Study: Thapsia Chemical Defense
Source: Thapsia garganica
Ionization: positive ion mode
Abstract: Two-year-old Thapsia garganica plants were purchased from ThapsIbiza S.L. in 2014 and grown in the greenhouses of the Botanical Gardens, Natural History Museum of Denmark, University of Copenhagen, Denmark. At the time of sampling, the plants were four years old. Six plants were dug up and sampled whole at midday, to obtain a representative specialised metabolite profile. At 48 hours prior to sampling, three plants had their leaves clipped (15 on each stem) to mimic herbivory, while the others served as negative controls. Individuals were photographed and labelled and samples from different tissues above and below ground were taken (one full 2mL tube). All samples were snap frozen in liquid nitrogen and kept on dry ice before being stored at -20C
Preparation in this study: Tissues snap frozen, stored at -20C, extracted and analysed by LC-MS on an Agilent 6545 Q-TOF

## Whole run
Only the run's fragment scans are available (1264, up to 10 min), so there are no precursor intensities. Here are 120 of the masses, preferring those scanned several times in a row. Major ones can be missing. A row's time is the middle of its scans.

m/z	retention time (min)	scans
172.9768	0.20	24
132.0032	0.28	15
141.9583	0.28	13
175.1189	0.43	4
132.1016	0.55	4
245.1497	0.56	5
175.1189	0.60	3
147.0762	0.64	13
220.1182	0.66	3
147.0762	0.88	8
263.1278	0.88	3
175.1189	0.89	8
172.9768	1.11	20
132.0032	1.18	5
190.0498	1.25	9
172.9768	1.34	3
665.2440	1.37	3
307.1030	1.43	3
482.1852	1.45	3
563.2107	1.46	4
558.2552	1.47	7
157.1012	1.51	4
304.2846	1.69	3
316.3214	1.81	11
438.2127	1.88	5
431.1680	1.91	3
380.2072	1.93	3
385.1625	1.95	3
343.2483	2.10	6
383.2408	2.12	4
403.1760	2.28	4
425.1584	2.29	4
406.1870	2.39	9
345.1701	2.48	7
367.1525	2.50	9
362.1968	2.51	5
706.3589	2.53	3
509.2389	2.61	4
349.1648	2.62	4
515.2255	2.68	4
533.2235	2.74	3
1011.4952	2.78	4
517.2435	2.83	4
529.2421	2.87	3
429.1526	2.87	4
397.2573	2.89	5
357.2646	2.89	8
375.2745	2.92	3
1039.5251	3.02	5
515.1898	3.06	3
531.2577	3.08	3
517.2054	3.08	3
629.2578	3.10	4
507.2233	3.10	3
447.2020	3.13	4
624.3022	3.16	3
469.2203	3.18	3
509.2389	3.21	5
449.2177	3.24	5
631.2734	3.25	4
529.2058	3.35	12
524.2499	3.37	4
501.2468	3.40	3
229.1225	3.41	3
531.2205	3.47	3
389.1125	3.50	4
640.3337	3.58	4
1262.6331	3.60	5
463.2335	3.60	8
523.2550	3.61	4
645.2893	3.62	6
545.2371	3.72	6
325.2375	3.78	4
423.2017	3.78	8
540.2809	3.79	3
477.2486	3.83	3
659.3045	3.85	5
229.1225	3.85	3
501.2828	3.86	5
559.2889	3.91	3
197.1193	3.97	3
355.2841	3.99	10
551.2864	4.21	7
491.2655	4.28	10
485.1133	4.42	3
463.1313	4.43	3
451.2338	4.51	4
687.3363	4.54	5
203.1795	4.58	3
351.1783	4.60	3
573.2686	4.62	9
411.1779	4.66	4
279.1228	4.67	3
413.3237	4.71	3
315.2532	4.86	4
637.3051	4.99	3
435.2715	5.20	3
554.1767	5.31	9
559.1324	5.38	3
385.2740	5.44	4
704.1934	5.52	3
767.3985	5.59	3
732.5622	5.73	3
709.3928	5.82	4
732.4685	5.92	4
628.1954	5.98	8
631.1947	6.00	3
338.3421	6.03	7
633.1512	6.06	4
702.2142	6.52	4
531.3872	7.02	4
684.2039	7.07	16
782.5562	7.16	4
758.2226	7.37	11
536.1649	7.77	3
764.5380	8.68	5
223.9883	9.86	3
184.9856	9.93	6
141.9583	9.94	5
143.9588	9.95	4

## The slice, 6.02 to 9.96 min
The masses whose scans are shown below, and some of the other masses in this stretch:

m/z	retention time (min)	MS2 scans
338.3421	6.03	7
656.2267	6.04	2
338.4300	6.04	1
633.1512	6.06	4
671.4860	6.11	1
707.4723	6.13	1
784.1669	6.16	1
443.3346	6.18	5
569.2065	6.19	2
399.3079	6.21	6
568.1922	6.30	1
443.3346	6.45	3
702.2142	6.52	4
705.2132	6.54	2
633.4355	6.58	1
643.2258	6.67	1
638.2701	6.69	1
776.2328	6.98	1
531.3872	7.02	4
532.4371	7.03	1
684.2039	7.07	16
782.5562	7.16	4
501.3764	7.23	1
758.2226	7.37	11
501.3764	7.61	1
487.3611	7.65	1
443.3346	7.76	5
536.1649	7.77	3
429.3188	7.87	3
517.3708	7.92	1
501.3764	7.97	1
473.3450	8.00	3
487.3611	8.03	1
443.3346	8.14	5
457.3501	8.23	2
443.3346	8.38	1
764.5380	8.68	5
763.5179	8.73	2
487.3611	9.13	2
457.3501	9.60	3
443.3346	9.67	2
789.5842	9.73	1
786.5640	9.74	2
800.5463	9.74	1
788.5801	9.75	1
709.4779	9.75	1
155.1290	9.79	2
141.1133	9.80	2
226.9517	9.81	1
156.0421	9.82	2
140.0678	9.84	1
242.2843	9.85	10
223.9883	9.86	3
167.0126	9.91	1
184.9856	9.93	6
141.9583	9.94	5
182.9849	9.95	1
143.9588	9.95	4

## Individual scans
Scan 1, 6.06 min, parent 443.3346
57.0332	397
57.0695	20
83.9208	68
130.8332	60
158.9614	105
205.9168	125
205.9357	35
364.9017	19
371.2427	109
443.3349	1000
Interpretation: Ion formula probably C23H48NaO6+. A better scan would help confirm this.

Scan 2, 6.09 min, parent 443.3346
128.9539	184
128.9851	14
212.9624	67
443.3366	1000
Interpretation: Ion formula probably C23H48NaO6+. A better scan would help confirm this.

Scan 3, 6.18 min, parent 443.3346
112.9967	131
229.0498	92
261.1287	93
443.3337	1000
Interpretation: Ion formula probably C23H48NaO6+. A better scan would help confirm this.

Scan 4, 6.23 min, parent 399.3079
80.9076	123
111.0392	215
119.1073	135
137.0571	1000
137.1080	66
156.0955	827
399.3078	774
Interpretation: By mass alone: 137.1080 C8H13N2+, 119.1073 C6H15O2+.

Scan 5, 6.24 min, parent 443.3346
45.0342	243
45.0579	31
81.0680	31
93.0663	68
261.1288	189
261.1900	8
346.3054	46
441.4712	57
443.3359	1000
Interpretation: Ion formula probably C23H48NaO6+. A better scan would help confirm this.
Candidates for C23H48O6 [M+Na]+, with the chance of each: 2-[2-[2-[2-(2-tridecoxyethoxy)ethoxy]ethoxy]ethoxy]ethanol, CCCCCCCCCCCCCOCCOCCOCCOCCOCCO 17%; CC(C)CCCCCCCCCCOCCOCCOCCOCCOCCO 3%; other 80%

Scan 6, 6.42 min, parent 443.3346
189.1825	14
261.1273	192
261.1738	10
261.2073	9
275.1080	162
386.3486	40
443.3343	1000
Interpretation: Ion formula probably C23H48NaO6+. A better scan would help confirm this.

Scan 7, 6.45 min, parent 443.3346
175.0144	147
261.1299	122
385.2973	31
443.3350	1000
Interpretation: Ion formula probably C23H48NaO6+. A better scan would help confirm this.

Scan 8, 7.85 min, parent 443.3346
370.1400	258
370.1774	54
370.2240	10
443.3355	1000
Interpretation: Ion formula probably C23H48NaO6+. A better scan would help confirm this.

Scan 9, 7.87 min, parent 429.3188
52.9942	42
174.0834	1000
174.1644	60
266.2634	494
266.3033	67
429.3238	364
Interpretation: Ion formula probably C22H46NaO6+. A better scan would help confirm this.

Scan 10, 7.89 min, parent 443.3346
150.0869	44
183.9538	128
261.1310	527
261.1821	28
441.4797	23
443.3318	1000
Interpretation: Ion formula probably C23H48NaO6+. A better scan would help confirm this.
Candidates for C23H48O6 [M+Na]+, with the chance of each: 2-[2-[2-[2-(2-tridecoxyethoxy)ethoxy]ethoxy]ethoxy]ethanol, CCCCCCCCCCCCCOCCOCCOCCOCCOCCO 23%; CC(C)CCCCCCCCCCOCCOCCOCCOCCOCCO 5%; CC(C)CC(C)CCCC(C)CCOCCOCCOCCOCCOCCO 3%; other 69%

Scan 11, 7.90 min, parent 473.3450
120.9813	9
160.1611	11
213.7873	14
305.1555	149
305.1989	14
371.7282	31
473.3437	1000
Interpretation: Tentatively Hexaethylene glycol monododecyl ether, CCCCCCCCCCCCOCCOCCOCCOCCOCCOCCO or a related isomer (C24H50O7, [M+Na]+).

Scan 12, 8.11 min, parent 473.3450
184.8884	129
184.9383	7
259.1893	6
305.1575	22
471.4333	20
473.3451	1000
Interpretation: Ion formula probably C24H50NaO7+. A better scan would help confirm this.

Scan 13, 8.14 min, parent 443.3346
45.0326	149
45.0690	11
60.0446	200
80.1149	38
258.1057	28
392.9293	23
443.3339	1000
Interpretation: Ion formula probably C23H48NaO6+. A better scan would help confirm this.

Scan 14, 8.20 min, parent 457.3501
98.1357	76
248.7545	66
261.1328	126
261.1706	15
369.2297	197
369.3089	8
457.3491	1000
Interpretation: Ion formula probably C24H50NaO6+. A better scan would help confirm this.

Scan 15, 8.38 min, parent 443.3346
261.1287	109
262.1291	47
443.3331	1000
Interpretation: Ion formula probably C23H48NaO6+. A better scan would help confirm this.
Candidates for C23H48O6 [M+Na]+, with the chance of each: 2-[2-[2-[2-(2-tridecoxyethoxy)ethoxy]ethoxy]ethoxy]ethanol, CCCCCCCCCCCCCOCCOCCOCCOCCOCCO 19%; CC(C)CCCCCCCCCCOCCOCCOCCOCCOCCO 3%; CCCCCCCCCC(CCC)OCCOCCOCCOCCOCCO 3%; other 75%

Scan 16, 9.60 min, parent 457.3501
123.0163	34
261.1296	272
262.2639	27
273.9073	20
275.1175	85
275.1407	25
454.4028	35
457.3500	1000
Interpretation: Tentatively CCCCCCCCCCCCCCOCCOCCOCCOCCOCCO or a related isomer (C24H50O6, [M+Na]+).

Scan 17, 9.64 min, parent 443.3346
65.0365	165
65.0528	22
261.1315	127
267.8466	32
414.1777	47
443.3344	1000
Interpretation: Ion formula probably C23H48NaO6+. A better scan would help confirm this.
Candidates for C23H48O6 [M+Na]+, with the chance of each: 2-[2-[2-[2-(2-tridecoxyethoxy)ethoxy]ethoxy]ethoxy]ethanol, CCCCCCCCCCCCCOCCOCCOCCOCCOCCO 18%; CC(C)CCCCCCCCCCOCCOCCOCCOCCOCCO 3%; other 79%

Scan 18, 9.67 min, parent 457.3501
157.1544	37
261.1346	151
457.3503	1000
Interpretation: Composition C24H50NaO6+; not identified further. A better scan would help confirm this.

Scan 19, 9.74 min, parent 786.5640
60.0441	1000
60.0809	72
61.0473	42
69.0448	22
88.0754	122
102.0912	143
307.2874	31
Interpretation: By mass alone: 88.0754 C4H10NO+, 60.0809 C3H10N+, 60.0441 C2H6NO+.

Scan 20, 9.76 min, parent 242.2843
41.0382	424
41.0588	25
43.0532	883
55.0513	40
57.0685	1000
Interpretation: Composition C16H36N+; not identified further. Likely class: Organonitrogen compounds.

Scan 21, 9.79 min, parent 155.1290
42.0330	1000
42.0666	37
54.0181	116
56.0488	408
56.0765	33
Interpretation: Ion C7H15N4+, likely [M+H]+ of C7H14N4; structure open.

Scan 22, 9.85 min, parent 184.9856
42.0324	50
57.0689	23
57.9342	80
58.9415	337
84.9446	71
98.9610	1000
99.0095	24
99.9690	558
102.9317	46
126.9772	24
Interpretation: Reads as inorganic or metal-containing ion.

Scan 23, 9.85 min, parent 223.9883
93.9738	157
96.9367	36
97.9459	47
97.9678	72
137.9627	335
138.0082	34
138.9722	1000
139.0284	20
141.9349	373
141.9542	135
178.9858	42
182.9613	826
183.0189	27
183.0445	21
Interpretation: Reads as inorganic or metal-containing ion.

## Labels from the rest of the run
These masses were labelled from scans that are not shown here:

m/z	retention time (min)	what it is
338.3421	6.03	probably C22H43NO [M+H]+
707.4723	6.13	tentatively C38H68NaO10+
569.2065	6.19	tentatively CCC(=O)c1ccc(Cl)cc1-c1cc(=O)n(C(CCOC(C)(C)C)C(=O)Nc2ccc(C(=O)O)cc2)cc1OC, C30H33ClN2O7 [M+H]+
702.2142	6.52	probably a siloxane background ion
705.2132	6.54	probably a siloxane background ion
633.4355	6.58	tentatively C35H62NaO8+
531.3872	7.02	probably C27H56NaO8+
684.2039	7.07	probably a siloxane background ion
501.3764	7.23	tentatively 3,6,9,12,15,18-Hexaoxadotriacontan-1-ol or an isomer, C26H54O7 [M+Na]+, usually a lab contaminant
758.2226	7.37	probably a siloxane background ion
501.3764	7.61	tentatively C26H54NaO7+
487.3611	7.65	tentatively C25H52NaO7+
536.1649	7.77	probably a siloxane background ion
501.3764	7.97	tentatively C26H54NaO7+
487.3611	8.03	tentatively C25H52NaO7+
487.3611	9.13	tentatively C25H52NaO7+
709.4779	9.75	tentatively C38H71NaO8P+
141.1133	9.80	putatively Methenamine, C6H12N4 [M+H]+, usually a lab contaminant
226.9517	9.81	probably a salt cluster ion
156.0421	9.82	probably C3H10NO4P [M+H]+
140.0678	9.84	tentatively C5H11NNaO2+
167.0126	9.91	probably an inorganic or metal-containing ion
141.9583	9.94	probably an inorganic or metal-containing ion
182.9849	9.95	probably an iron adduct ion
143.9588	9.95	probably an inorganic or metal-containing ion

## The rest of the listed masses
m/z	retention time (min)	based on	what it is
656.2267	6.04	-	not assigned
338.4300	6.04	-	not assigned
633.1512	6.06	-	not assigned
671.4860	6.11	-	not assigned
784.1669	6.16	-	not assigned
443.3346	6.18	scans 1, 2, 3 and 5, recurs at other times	tentatively C23H48NaO6+ (perhaps background, or a peak's tail)
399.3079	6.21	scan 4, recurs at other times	not assigned (perhaps background, or a peak's tail)
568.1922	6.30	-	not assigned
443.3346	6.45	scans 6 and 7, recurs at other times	tentatively C23H48NaO6+ (perhaps background, or a peak's tail)
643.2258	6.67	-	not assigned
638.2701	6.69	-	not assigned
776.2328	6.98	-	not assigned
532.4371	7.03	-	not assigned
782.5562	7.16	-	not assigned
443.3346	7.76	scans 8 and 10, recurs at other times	tentatively C23H48NaO6+ (perhaps background, or a peak's tail)
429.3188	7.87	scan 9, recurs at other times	tentatively C22H46NaO6+ (perhaps background, or a peak's tail)
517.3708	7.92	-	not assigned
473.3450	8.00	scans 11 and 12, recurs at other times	tentatively Hexaethylene glycol monododecyl ether or an isomer, C24H50O7 [M+Na]+, usually a lab contaminant (perhaps background, or a peak's tail)
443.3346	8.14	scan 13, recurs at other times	tentatively C23H48NaO6+ (perhaps background, or a peak's tail)
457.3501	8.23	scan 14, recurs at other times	tentatively C24H50NaO6+ (perhaps background, or a peak's tail)
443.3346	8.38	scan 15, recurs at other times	tentatively C23H48NaO6+ (perhaps background, or a peak's tail)
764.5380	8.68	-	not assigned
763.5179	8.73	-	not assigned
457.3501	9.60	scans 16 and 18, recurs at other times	tentatively CCCCCCCCCCCCCCOCCOCCOCCOCCOCCO or an isomer, C24H50O6 [M+Na]+, usually a lab contaminant (perhaps background, or a peak's tail)
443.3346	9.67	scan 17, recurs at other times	tentatively C23H48NaO6+ (perhaps background, or a peak's tail)
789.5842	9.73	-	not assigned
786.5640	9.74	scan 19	not assigned
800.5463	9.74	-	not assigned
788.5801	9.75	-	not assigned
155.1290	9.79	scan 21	probably C7H14N4 [M+H]+
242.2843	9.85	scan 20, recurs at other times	C16H36N+ (perhaps background, or a peak's tail)
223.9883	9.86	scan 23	probably an inorganic or metal-containing ion
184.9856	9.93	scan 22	probably an inorganic or metal-containing ion